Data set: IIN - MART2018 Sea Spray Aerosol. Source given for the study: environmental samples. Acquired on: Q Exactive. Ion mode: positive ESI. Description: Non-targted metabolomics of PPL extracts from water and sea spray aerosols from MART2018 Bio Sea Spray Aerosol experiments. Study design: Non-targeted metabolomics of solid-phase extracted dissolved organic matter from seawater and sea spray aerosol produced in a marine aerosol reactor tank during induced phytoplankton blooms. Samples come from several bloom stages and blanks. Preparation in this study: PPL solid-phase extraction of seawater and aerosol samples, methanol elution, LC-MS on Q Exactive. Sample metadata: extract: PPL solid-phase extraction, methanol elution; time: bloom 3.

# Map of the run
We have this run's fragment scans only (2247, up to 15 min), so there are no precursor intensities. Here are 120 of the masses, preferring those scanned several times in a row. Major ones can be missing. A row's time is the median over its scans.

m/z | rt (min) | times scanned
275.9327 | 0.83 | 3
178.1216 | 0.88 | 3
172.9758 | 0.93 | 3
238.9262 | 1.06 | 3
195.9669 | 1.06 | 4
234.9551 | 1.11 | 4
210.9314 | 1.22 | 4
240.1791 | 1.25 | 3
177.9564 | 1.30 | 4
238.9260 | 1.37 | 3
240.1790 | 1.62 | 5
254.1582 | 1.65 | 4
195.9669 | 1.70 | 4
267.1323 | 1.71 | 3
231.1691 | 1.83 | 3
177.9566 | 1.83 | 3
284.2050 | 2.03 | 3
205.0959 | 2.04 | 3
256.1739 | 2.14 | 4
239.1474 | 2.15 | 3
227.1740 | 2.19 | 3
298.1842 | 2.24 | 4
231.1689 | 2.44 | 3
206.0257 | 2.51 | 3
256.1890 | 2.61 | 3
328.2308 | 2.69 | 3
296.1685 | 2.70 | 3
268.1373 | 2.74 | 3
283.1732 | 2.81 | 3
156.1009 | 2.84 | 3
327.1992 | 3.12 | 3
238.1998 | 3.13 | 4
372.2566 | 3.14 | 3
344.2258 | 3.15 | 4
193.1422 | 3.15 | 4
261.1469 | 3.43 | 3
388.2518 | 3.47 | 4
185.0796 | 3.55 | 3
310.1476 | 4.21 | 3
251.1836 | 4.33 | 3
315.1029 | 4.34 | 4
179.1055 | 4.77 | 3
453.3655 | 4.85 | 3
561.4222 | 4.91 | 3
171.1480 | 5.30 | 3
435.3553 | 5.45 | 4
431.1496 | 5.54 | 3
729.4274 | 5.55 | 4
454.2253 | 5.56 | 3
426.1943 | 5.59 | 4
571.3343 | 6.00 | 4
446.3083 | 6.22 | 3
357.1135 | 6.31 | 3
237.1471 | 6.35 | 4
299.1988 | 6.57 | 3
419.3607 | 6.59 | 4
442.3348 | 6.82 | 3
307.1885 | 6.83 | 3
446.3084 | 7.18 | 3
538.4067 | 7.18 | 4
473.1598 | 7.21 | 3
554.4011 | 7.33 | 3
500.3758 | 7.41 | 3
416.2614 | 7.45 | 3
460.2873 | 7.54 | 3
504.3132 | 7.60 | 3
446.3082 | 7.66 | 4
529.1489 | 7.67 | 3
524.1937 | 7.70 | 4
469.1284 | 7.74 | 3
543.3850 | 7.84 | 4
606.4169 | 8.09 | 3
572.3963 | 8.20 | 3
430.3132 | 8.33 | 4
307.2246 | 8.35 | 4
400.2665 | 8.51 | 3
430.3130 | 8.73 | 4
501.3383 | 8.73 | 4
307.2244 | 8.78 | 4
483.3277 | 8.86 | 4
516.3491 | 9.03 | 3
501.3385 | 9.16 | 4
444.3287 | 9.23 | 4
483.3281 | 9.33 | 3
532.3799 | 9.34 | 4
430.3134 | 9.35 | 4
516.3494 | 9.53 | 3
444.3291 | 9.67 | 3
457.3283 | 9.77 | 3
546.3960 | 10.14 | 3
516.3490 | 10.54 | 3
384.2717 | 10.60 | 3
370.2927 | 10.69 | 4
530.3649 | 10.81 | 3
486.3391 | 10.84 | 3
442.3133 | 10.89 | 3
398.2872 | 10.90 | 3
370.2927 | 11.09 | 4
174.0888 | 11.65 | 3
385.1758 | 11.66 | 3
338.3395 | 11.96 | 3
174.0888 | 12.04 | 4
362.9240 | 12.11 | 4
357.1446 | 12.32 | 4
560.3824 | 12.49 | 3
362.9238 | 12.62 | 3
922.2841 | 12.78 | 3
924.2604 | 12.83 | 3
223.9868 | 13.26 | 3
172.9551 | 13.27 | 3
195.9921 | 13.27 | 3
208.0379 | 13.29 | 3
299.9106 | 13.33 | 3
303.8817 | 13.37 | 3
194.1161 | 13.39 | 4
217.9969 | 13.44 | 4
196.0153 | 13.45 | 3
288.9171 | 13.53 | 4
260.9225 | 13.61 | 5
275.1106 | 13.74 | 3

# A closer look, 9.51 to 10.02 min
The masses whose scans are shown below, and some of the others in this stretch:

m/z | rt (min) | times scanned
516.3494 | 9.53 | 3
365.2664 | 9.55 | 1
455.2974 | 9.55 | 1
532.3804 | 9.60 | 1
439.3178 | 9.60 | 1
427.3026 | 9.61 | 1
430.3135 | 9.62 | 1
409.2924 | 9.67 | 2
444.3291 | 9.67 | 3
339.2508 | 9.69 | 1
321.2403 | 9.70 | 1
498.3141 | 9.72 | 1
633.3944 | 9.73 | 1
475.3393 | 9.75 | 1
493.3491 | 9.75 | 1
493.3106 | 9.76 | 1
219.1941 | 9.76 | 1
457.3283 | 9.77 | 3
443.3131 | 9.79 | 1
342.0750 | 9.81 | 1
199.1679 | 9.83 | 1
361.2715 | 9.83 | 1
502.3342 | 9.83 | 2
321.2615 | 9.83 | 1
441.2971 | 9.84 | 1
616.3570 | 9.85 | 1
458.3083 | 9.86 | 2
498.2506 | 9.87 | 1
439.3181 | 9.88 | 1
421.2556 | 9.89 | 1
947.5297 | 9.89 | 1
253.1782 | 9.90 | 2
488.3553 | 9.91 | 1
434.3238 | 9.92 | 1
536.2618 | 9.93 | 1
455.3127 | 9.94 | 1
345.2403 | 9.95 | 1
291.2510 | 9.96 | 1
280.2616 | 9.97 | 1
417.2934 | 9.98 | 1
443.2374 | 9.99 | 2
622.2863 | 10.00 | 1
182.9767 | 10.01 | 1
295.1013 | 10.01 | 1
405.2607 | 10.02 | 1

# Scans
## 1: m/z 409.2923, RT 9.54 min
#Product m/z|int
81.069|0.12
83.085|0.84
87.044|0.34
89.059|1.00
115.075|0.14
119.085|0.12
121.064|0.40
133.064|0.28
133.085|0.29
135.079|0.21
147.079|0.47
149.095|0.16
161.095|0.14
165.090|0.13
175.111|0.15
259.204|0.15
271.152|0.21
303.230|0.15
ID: Ion formula C24H41O5+; adduct and structure open.
Peaks:
- 81.069 C6H9+
- 83.085 C6H11+
- 87.044 C4H7O2+
- 115.075 C6H11O2+
- 119.085 C9H11+
- 121.064 C8H9O+
- 133.064 C9H9O+
- 135.079 C9H11O+
- 147.079 C10H11O+
- 149.095 C10H13O+
- 161.095 C11H13O+
- 165.090 C10H13O2+
- 175.111 C12H15O+
- 259.204 C18H27O+
- 271.152 C14H23O5+
- 303.230 C20H31O2+

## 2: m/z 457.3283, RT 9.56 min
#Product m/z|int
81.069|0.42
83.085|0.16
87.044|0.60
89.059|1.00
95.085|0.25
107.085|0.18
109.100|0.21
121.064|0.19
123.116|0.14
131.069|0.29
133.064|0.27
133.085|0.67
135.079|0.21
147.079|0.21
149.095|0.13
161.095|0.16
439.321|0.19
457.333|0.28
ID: Ion formula C29H45O4+; adduct and structure open.
Peaks:
- 81.069 C6H9+
- 83.085 C6H11+
- 87.044 C4H7O2+
- 95.085 C7H11+
- 107.085 C8H11+
- 109.100 C8H13+
- 121.064 C8H9O+
- 123.116 C9H15+
- 131.069 C6H11O3+
- 133.064 C9H9O+
- 135.079 C9H11O+
- 147.079 C10H11O+
- 149.095 C10H13O+
- 161.095 C11H13O+
- 457.333 C29H45O4+ (precursor)

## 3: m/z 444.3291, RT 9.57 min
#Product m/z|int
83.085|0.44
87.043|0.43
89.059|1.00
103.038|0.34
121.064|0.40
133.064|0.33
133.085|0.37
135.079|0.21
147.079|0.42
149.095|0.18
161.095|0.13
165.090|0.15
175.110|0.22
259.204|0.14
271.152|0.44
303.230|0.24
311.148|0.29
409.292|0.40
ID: Tentatively CCCCCCCCc1ccc(OCCOCCOCCOCCOCCO)cc1 or a related isomer (C24H42O6, [M+NH4]+). Likely class: Phenol ethers.
Peaks:
- 83.085 C6H11+
- 87.043 C4H7O2+
- 103.038 C4H7O3+
- 121.064 C8H9O+
- 133.064 C9H9O+
- 135.079 C9H11O+
- 147.079 C10H11O+
- 149.095 C10H13O+
- 161.095 C11H13O+
- 165.090 C10H13O2+
- 175.110 C12H15O+
- 271.152 C14H23O5+
- 409.292 C24H41O5+ (H2O + NH3 lost)

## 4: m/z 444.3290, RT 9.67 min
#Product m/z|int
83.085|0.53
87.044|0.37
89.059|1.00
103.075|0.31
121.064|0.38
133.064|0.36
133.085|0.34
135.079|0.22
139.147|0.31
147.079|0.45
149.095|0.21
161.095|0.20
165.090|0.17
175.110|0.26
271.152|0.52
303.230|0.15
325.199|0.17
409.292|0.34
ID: Tentatively CCCCCCCCc1ccc(OCCOCCOCCOCCOCCO)cc1 or a related isomer (C24H42O6, [M+NH4]+). Likely class: Phenol ethers.
Peaks:
- 83.085 C6H11+
- 87.044 C4H7O2+
- 103.075 C5H11O2+
- 121.064 C8H9O+
- 133.064 C9H9O+
- 135.079 C9H11O+
- 139.147 C10H19+
- 147.079 C10H11O+
- 149.095 C10H13O+
- 161.095 C11H13O+
- 165.090 C10H13O2+
- 175.110 C12H15O+
- 271.152 C14H23O5+
- 409.292 C24H41O5+ (H2O + NH3 lost)

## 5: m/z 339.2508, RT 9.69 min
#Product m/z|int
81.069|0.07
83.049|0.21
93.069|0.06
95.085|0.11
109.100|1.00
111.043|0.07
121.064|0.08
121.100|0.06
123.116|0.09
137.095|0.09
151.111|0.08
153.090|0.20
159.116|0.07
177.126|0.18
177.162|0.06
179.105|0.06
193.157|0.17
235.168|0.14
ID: Likely formula C20H34O4 ([M+H]+, ion C20H35O4+).
Peaks:
- 81.069 C6H9+
- 83.049 C5H7O+
- 93.069 C7H9+
- 95.085 C7H11+
- 109.100 C8H13+
- 111.043 C6H7O2+
- 121.064 C8H9O+
- 121.100 C9H13+
- 123.116 C9H15+
- 137.095 C9H13O+
- 151.111 C10H15O+
- 153.090 C9H13O2+
- 159.116 C12H15+
- 177.126 C12H17O+
- 177.162 C13H21+
- 179.105 C11H15O2+
- 193.157 C13H21O+
- 235.168 C15H23O2+

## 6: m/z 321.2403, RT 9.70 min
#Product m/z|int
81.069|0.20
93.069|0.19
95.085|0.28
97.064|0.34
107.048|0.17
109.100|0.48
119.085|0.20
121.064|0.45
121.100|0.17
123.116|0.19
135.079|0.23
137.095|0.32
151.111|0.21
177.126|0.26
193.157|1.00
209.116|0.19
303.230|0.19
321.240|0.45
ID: Appears at about the same time as scan 5, and the two masses fit one molecule, C20H34O4, as [M+H]+ there and [M+H-H2O]+ here. That would make the ion C20H33O3+.
Peaks:
- 81.069 C6H9+
- 93.069 C7H9+
- 95.085 C7H11+
- 97.064 C6H9O+
- 107.048 C7H7O+
- 109.100 C8H13+
- 119.085 C9H11+
- 121.064 C8H9O+
- 121.100 C9H13+
- 123.116 C9H15+
- 135.079 C9H11O+
- 137.095 C9H13O+
- 151.111 C10H15O+
- 177.126 C12H17O+
- 193.157 C13H21O+
- 209.116 C12H17O3+
- 303.230 C20H31O2+ (H2O lost)
- 321.240 C20H33O3+ (precursor)

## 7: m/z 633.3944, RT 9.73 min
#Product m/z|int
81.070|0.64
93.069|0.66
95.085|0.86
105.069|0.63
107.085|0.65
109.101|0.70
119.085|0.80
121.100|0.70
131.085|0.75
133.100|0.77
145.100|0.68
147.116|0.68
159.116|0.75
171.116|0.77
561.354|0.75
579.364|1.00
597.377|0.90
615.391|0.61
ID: Likely formula C36H56O9 ([M+H]+, ion C36H57O9+).
Peaks:
- 81.070 C6H9+
- 93.069 C7H9+
- 95.085 C7H11+
- 105.069 C8H9+
- 107.085 C8H11+
- 109.101 C8H13+
- 119.085 C9H11+
- 121.100 C9H13+
- 131.085 C10H11+
- 133.100 C10H13+
- 145.100 C11H13+
- 147.116 C11H15+
- 159.116 C12H15+
- 171.116 C13H15+
- 561.354 C36H49O5+
- 579.364 C36H51O6+ (3 H2O lost)

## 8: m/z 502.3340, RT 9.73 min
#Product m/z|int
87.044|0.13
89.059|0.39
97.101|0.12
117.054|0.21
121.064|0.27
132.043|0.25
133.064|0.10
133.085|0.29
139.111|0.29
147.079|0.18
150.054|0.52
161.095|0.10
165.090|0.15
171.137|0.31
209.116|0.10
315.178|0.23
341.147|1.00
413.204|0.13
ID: Ion formula C26H48NO8+; adduct and structure open. A better scan would help confirm this.
Peaks:
- 87.044 C4H7O2+
- 89.059 C4H9O2+
- 97.101 C7H13+
- 117.054 C5H9O3+
- 121.064 C8H9O+
- 133.064 C9H9O+
- 133.085 C6H13O3+
- 139.111 C9H15O+
- 147.079 C10H11O+
- 150.054 C8H8NO2+
- 161.095 C11H13O+
- 165.090 C10H13O2+
- 171.137 C10H19O2+
- 209.116 C12H17O3+
- 315.178 C16H27O6+

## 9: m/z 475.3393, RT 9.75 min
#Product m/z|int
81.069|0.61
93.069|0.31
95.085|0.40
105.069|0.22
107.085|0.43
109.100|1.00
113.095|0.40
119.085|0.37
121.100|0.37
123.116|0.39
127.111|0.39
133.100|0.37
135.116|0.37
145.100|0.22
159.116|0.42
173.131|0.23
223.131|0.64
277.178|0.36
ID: Ion formula C29H47O5+; adduct and structure open.
Peaks:
- 81.069 C6H9+
- 93.069 C7H9+
- 95.085 C7H11+
- 105.069 C8H9+
- 107.085 C8H11+
- 109.100 C8H13+
- 113.095 C7H13O+
- 119.085 C9H11+
- 121.100 C9H13+
- 123.116 C9H15+
- 127.111 C8H15O+
- 133.100 C10H13+
- 135.116 C10H15+
- 145.100 C11H13+
- 159.116 C12H15+
- 173.131 C13H17+
- 223.131 C13H19O3+
- 277.178 C17H25O3+

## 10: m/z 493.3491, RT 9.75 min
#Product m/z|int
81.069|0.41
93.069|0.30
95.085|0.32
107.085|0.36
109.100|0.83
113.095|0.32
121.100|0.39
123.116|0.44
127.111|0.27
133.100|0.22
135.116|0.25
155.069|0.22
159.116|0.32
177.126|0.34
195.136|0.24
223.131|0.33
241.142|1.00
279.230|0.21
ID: Ion formula C29H49O6+; adduct and structure open.
Peaks:
- 81.069 C6H9+
- 93.069 C7H9+
- 95.085 C7H11+
- 107.085 C8H11+
- 109.100 C8H13+
- 113.095 C7H13O+
- 121.100 C9H13+
- 123.116 C9H15+
- 127.111 C8H15O+
- 133.100 C10H13+
- 135.116 C10H15+
- 155.069 C8H11O3+
- 159.116 C12H15+
- 177.126 C12H17O+
- 195.136 C12H19O2+
- 223.131 C13H19O3+
- 241.142 C13H21O4+
- 279.230 C18H31O2+

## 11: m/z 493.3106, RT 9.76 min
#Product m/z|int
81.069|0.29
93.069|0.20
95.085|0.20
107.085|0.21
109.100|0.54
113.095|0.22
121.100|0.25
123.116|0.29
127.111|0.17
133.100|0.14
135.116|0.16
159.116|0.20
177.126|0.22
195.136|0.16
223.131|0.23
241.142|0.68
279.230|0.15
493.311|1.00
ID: Likely formula C26H46O7 ([M+Na]+, ion C26H46NaO7+). This ion alone may not settle the call.
Peaks:
- 81.069 C6H9+
- 93.069 C7H9+
- 95.085 C7H11+
- 107.085 C8H11+
- 109.100 C8H13+
- 113.095 C7H13O+
- 121.100 C9H13+
- 123.116 C9H15+
- 127.111 C8H15O+
- 133.100 C10H13+
- 135.116 C10H15+
- 159.116 C12H15+
- 177.126 C12H17O+
- 195.136 C12H19O2+
- 223.131 C13H19O3+
- 241.142 C13H21O4+
- 279.230 C18H31O2+
- 493.311 C26H46NaO7+ (precursor)

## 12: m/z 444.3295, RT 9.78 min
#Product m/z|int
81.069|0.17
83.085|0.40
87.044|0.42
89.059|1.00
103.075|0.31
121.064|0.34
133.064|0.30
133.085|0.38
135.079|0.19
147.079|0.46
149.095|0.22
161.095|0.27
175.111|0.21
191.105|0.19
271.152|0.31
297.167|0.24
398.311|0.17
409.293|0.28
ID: Tentatively CCCCCCCCc1ccc(OCCOCCOCCOCCOCCO)cc1 or a related isomer (C24H42O6, [M+NH4]+). Likely class: Phenol ethers.
Peaks:
- 81.069 C6H9+
- 83.085 C6H11+
- 87.044 C4H7O2+
- 103.075 C5H11O2+
- 121.064 C8H9O+
- 133.064 C9H9O+
- 135.079 C9H11O+
- 147.079 C10H11O+
- 149.095 C10H13O+
- 161.095 C11H13O+
- 175.111 C12H15O+
- 191.105 C12H15O2+
- 271.152 C14H23O5+
- 409.293 C24H41O5+ (H2O + NH3 lost)

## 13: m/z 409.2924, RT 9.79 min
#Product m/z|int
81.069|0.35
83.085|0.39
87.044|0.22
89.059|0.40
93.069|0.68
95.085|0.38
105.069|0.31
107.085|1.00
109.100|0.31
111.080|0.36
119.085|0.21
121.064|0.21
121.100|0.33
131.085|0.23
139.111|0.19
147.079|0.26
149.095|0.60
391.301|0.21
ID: This mass peaks at the same time as that of scan 3, and together they fit one molecule, C24H42O6, as [M+NH4]+ there and [M+H-H2O]+ here. The ion is then C24H41O5+.
Peaks:
- 81.069 C6H9+
- 83.085 C6H11+
- 93.069 C7H9+
- 95.085 C7H11+
- 105.069 C8H9+
- 107.085 C8H11+
- 109.100 C8H13+
- 119.085 C9H11+
- 121.064 C8H9O+
- 121.100 C9H13+
- 131.085 C10H11+
- 139.111 C9H15O+
- 147.079 C10H11O+
- 149.095 C10H13O+

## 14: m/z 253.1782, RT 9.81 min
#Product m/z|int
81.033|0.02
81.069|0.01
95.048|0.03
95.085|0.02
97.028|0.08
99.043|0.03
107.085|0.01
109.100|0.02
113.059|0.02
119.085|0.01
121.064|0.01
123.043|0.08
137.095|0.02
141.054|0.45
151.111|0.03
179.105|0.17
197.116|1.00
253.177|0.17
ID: Likely formula C15H24O3 ([M+H]+, ion C15H25O3+).
Structure candidates for C15H24O3 [M+H]+, most likely first:
- 5,7-ditert-butyl-8-oxabicyclo[3.2.1]octane-3,6-dione, CC(C)(C)C1C(=O)C2(C(C)(C)C)CC(=O)CC1O2 0.09
- CC(C)(C)CC(=O)C=CC=CC(=O)OC(C)(C)C (in silico) 0.04
- other 0.87
Peaks:
- 97.028 C5H5O2+
- 123.043 C7H7O2+
- 141.054 C7H9O3+
- 179.105 C11H15O2+ (C4H10O lost)
- 197.116 C11H17O3+ (C4H8 lost)
- 253.177 C15H25O3+ (precursor)

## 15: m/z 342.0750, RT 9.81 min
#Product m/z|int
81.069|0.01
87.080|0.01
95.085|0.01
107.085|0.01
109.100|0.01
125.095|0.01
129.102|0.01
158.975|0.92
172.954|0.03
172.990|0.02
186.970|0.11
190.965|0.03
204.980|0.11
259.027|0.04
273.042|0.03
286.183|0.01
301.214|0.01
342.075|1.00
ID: C15H17Cl2N3O2, [M+H]+: Propiconazole or an isomer (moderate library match). CCCC1COC(Cn2cncn2)(c2ccc(Cl)cc2Cl)O1.
Peaks:
- 158.975 C7H5Cl2+
- 172.954 C7H3Cl2O+
- 172.990 C8H7Cl2+
- 186.970 C8H5Cl2O+
- 190.965 C7H5Cl2O2+
- 204.980 C8H7Cl2O2+
- 259.027 C12H13Cl2O2+ (C3H5N3 lost)
- 273.042 C13H15Cl2O2+ (C2H3N3 lost)
- 342.075 C15H18Cl2N3O2+ (precursor)

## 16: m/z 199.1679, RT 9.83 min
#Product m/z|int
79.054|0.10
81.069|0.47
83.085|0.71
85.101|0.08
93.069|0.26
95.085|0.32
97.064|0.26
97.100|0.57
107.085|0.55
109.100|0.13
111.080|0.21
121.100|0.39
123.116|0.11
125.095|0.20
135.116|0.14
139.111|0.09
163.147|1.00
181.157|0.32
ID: [M+H]+ of C12H22O2; best candidate, uncertain: 5-Dodecanolide, CCCCCCCC1CCCC(=O)O1. Likely class: Lactones.
Structure candidates for C12H22O2 [M+H]+, most likely first:
- 5-Dodecanolide, CCCCCCCC1CCCC(=O)O1 0.70
- gamma-Dodecalactone, CCCCCCCCC1CCC(=O)O1 0.05
- 7-Hexyloxepan-2-one, CCCCCCC1CCCCC(=O)O1 0.05
- other 0.20
Peaks:
- 79.054 C6H7+
- 81.069 C6H9+
- 83.085 C6H11+
- 85.101 C6H13+
- 93.069 C7H9+
- 95.085 C7H11+
- 97.064 C6H9O+
- 97.100 C7H13+
- 107.085 C8H11+
- 109.100 C8H13+ (C4H10O2 lost)
- 111.080 C7H11O+ (C5H12O lost)
- 121.100 C9H13+
- 123.116 C9H15+ (C3H8O2 lost)
- 125.095 C8H13O+ (C4H10O lost)
- 135.116 C10H15+
- 139.111 C9H15O+ (C3H8O lost)
- 163.147 C12H19+ (2 H2O lost)
- 181.157 C12H21O+ (H2O lost)

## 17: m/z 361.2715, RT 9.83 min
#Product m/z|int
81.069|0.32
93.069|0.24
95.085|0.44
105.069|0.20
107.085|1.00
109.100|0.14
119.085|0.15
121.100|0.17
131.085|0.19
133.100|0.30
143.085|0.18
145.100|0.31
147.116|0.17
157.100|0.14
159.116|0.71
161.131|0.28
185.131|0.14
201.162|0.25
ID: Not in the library, but it fragments like Dihydrotestosterone (CC12CCC3C(CCC4CC(=O)CCC43C)C1CCC2O) offset by +70.0419 = +C4H6O. (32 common, 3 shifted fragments) Formula C23H36O3, [M+H]+. The formula is firmer than the structure.
Peaks:
- 81.069 C6H9+
- 93.069 C7H9+
- 95.085 C7H11+
- 105.069 C8H9+
- 107.085 C8H11+
- 109.100 C8H13+
- 119.085 C9H11+
- 121.100 C9H13+
- 131.085 C10H11+
- 133.100 C10H13+
- 143.085 C11H11+
- 145.100 C11H13+
- 147.116 C11H15+
- 157.100 C12H13+
- 159.116 C12H15+
- 161.131 C12H17+
- 185.131 C14H17+
- 201.162 C15H21+

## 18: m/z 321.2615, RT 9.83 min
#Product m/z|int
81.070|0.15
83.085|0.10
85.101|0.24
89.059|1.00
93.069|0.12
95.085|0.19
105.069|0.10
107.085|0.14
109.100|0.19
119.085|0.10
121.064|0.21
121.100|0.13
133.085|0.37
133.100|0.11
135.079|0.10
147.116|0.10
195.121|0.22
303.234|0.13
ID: Likely formula C17H36O5 ([M+H]+, ion C17H37O5+). Likely class: Organooxygen compounds.
Structure candidates for C17H36O5 [M+H]+, most likely first:
- 2-[2-[2-(2-nonoxyethoxy)ethoxy]ethoxy]ethanol, CCCCCCCCCOCCOCCOCCOCCO 0.19
- other 0.81
Peaks:
- 81.070 C6H9+
- 83.085 C6H11+
- 85.101 C6H13+
- 93.069 C7H9+
- 95.085 C7H11+
- 105.069 C8H9+
- 107.085 C8H11+
- 109.100 C8H13+
- 119.085 C9H11+
- 121.064 C8H9O+
- 121.100 C9H13+
- 133.100 C10H13+
- 135.079 C9H11O+
- 147.116 C11H15+
- 195.121 C8H19O5+

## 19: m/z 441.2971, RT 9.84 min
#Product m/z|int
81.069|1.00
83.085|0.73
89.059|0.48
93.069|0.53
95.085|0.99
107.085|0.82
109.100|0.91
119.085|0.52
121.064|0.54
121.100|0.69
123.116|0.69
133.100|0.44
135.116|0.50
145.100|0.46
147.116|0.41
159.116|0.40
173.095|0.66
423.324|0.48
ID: Ion formula C28H41O4+; adduct and structure open.
Peaks:
- 81.069 C6H9+
- 83.085 C6H11+
- 93.069 C7H9+
- 95.085 C7H11+
- 107.085 C8H11+
- 109.100 C8H13+
- 119.085 C9H11+
- 121.064 C8H9O+
- 121.100 C9H13+
- 123.116 C9H15+
- 133.100 C10H13+
- 135.116 C10H15+
- 145.100 C11H13+
- 147.116 C11H15+
- 159.116 C12H15+
- 173.095 C12H13O+

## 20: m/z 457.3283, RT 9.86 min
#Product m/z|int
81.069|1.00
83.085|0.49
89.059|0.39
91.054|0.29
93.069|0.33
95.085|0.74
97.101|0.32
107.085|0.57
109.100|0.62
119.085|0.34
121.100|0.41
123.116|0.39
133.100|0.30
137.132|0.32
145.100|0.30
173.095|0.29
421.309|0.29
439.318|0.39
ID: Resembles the [M+H]+ spectrum of Ergosterol peroxide (CC(C)C(C)C=CC(C)C1CCC2C1(C)CCC1C23C=CC2(CC(O)CCC12C)OO3, m/z 429.3363); the precursor differs by +CO. (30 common, 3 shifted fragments) Formula C29H44O4, [M+H]+. Treat the relationship as a lead only.
Peaks:
- 81.069 C6H9+
- 83.085 C6H11+
- 93.069 C7H9+
- 95.085 C7H11+
- 97.101 C7H13+
- 107.085 C8H11+
- 109.100 C8H13+
- 119.085 C9H11+
- 121.100 C9H13+
- 123.116 C9H15+
- 133.100 C10H13+
- 137.132 C10H17+
- 145.100 C11H13+
- 173.095 C12H13O+
- 439.318 C29H43O3+ (H2O lost)

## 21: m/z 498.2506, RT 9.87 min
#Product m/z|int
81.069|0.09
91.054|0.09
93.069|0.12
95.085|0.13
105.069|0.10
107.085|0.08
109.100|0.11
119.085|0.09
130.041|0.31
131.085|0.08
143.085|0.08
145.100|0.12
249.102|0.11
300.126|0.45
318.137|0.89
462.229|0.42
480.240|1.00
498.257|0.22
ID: C21H40NO12+ fits the precursor's mass; [M+H]+ of C21H39NO12. Structure not assigned.
Peaks:
- 81.069 C6H9+
- 91.054 C7H7+
- 93.069 C7H9+
- 95.085 C7H11+
- 105.069 C8H9+
- 107.085 C8H11+
- 109.100 C8H13+
- 119.085 C9H11+
- 130.041 C9H6O+•
- 131.085 C10H11+
- 143.085 C11H11+
- 145.100 C11H13+
- 300.126 C10H22NO9+
- 318.137 C10H24NO10+
- 462.229 C21H36NO10+ (2 H2O lost)
- 480.240 C21H38NO11+ (H2O lost)
- 498.257 C21H40NO12+ (precursor)

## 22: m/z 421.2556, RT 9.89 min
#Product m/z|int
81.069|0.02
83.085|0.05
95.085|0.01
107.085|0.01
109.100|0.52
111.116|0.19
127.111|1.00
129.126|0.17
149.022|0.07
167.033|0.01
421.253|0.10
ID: Ion formula C24H37O6+; adduct and structure open.
Peaks:
- 83.085 C6H11+
- 109.100 C8H13+
- 111.116 C8H15+
- 127.111 C8H15O+
- 129.126 C8H17O+
- 149.022 C8H5O3+
- 421.253 C24H37O6+ (precursor)

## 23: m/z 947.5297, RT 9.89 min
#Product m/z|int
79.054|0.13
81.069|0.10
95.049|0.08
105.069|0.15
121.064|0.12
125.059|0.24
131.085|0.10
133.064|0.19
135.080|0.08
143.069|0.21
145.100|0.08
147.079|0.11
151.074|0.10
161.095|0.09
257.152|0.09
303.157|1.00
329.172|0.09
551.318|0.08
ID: Small ions: 151.074 C9H11O2+, 145.100 C11H13+, 143.069 C7H11O3+, 135.080 C9H11O+, 131.085 C10H11+, 125.059 C7H9O2+, 121.064 C8H9O+, 105.069 C8H9+, 95.049 C6H7O+, 81.069 C6H9+, 79.054 C6H7+. No confident formula. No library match.

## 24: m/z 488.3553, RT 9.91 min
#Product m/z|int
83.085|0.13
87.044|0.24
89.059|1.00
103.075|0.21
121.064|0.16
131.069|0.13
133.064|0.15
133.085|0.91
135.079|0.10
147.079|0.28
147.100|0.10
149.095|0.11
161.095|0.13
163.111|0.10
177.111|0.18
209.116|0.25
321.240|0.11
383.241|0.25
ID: Likely formula C26H46O7 ([M+NH4]+, ion C26H50NO7+). Likely class: Phenol ethers.
Peaks:
- 83.085 C6H11+
- 87.044 C4H7O2+
- 103.075 C5H11O2+
- 121.064 C8H9O+
- 131.069 C6H11O3+
- 133.064 C9H9O+
- 135.079 C9H11O+
- 147.079 C10H11O+
- 147.100 C7H15O3+
- 149.095 C10H13O+
- 161.095 C11H13O+
- 163.111 C11H15O+
- 209.116 C12H17O3+

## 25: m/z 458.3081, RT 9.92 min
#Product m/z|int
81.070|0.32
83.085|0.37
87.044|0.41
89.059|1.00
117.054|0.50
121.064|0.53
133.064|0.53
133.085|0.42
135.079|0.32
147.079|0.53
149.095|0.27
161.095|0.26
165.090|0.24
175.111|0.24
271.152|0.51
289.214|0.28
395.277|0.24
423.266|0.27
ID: Likely formula C24H40O7 ([M+NH4]+, ion C24H44NO7+). A better scan would help confirm this.
Peaks:
- 81.070 C6H9+
- 83.085 C6H11+
- 87.044 C4H7O2+
- 117.054 C5H9O3+
- 121.064 C8H9O+
- 133.064 C9H9O+
- 135.079 C9H11O+
- 147.079 C10H11O+
- 149.095 C10H13O+
- 161.095 C11H13O+
- 165.090 C10H13O2+
- 175.111 C12H15O+
- 271.152 C14H23O5+
- 395.277 C23H39O5+ (CH5NO2 lost)

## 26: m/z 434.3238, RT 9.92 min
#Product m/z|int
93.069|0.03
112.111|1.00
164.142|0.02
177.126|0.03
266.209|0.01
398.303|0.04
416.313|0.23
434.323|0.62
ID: Ion formula C26H44NO4+; adduct and structure open. Likely class: Steroids and steroid derivatives.
Peaks:
- 112.111 C7H14N+
- 398.303 C26H40NO2+ (2 H2O lost)
- 416.313 C26H42NO3+ (H2O lost)
- 434.323 C26H44NO4+ (precursor)

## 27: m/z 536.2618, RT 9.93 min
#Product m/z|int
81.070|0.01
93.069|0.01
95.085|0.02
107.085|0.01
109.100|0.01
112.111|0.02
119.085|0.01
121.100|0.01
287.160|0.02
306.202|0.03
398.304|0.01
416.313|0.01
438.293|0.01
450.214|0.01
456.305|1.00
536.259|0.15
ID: Likely formula C26H43NO7S ([M+Na]+, ion C26H43NNaO7S+). Likely class: Steroids and steroid derivatives.
Peaks:
- 456.305 C26H43NNaO4+ (SO3 lost)
- 536.259 C26H43NNaO7S+ (precursor)

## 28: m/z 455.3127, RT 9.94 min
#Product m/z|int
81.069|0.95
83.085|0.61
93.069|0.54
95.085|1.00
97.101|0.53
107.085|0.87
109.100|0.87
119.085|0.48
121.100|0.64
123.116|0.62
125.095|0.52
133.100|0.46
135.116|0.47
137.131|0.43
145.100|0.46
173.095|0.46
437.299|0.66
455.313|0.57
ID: Ion formula C29H43O4+; adduct and structure open.
Peaks:
- 81.069 C6H9+
- 83.085 C6H11+
- 93.069 C7H9+
- 95.085 C7H11+
- 97.101 C7H13+
- 107.085 C8H11+
- 109.100 C8H13+
- 119.085 C9H11+
- 121.100 C9H13+
- 123.116 C9H15+
- 125.095 C8H13O+
- 133.100 C10H13+
- 135.116 C10H15+
- 137.131 C10H17+
- 145.100 C11H13+
- 173.095 C12H13O+
- 455.313 C29H43O4+ (precursor)

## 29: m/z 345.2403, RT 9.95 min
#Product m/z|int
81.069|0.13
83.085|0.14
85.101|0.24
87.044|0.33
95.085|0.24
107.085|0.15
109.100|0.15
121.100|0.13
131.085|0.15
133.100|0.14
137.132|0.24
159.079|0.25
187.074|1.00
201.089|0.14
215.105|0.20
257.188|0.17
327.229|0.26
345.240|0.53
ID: Ion formula C22H33O3+; adduct and structure open.
Peaks:
- 81.069 C6H9+
- 83.085 C6H11+
- 85.101 C6H13+
- 87.044 C4H7O2+
- 95.085 C7H11+
- 107.085 C8H11+
- 109.100 C8H13+
- 121.100 C9H13+
- 131.085 C10H11+
- 133.100 C10H13+
- 137.132 C10H17+
- 159.079 C11H11O+
- 187.074 C12H11O2+
- 201.089 C13H13O2+
- 215.105 C14H15O2+
- 257.188 C18H25O+ (C4H8O2 lost)
- 327.229 C22H31O2+ (H2O lost)
- 345.240 C22H33O3+ (precursor)

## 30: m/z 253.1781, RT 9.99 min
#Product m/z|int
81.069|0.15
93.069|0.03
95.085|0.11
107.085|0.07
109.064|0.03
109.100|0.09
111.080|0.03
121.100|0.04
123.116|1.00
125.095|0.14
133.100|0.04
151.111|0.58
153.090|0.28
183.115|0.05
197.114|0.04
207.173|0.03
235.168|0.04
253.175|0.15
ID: Level 3: related to the [M+H-H2O]+ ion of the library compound, CC(=O)CCCCC(=O)CCCCC(=O)O, with +C3H6 (+42.0470 Da). 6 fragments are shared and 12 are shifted. Ion formula C15H25O3+. The link is tentative.
Peaks:
- 81.069 C6H9+
- 93.069 C7H9+
- 95.085 C7H11+
- 107.085 C8H11+
- 109.064 C7H9O+
- 109.100 C8H13+
- 121.100 C9H13+
- 123.116 C9H15+
- 125.095 C8H13O+
- 133.100 C10H13+
- 151.111 C10H15O+
- 153.090 C9H13O2+
- 207.173 C14H23O+ (CH2O2 lost)
- 235.168 C15H23O2+ (H2O lost)

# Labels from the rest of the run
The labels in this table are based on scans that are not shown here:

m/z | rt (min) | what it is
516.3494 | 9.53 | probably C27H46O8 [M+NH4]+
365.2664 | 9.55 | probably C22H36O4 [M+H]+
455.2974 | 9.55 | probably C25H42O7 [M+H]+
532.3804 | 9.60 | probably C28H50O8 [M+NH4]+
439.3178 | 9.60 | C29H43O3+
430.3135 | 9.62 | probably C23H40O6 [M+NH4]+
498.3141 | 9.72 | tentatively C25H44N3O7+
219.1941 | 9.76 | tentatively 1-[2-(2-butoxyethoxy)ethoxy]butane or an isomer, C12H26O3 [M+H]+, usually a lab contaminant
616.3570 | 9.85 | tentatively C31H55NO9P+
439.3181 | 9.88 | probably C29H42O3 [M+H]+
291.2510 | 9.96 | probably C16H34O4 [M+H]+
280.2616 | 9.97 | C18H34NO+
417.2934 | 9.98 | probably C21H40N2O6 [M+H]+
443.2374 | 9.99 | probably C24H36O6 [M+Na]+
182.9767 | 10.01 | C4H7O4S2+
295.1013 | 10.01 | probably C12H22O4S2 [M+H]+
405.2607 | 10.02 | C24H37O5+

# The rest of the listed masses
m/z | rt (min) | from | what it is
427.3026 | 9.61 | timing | probably [M+H]+ of the molecule that gives 444.3291 (tentatively CCCCCCCCc1ccc(OCCOCCOCCOCCOCCO)cc1 or an isomer), usually a lab contaminant
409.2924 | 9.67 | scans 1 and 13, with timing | probably [M+H-H2O]+ of the molecule that gives 444.3291 (tentatively CCCCCCCCc1ccc(OCCOCCOCCOCCOCCO)cc1 or an isomer), usually a lab contaminant
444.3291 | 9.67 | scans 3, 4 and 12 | tentatively CCCCCCCCc1ccc(OCCOCCOCCOCCOCCO)cc1 or an isomer, C24H42O6 [M+NH4]+, usually a lab contaminant
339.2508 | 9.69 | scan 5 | probably C20H34O4 [M+H]+
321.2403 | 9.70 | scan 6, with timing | probably [M+H-H2O]+ of the molecule that gives 339.2508 (C20H34O4)
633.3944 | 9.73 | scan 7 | probably C36H56O9 [M+H]+
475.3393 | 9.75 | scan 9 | C29H47O5+
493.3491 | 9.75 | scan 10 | C29H49O6+
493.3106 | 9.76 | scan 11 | probably C26H46O7 [M+Na]+
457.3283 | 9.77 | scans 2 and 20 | probably C29H44O4 [M+H]+
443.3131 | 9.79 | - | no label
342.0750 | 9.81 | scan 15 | tentatively Propiconazole or an isomer, C15H17Cl2N3O2 [M+H]+
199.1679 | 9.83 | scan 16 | tentatively 5-Dodecanolide, C12H22O2 [M+H]+
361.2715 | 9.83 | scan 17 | probably C23H36O3 [M+H]+
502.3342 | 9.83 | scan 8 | probably C26H48NO8+
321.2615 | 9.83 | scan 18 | probably C17H36O5 [M+H]+
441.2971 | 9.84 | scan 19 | C28H41O4+
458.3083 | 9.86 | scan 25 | probably C24H40O7 [M+NH4]+
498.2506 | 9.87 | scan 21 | probably C21H39NO12 [M+H]+
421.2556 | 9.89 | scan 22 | C24H37O6+
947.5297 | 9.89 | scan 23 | no label
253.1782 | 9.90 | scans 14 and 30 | probably C15H24O3 [M+H]+
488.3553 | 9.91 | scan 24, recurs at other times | probably C26H46O7 [M+NH4]+ (perhaps background, or a peak's tail)
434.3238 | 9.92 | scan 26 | C26H44NO4+
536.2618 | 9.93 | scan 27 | probably C26H43NO7S [M+Na]+
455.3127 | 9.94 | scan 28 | C29H43O4+
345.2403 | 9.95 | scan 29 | C22H33O3+
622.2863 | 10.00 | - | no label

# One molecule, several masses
- At 9.67 min, 3 masses probably come from one molecule, tentatively CCCCCCCCc1ccc(OCCOCCOCCOCCOCCO)cc1 or an isomer (C24H42O6), usually a lab contaminant: 444.3291 [M+NH4]+, 427.3026 [M+H]+ and 409.2924 [M+H-H2O]+.
- At 9.69 min, 2 masses probably come from one molecule, C20H34O4: 339.2508 [M+H]+ and 321.2403 [M+H-H2O]+.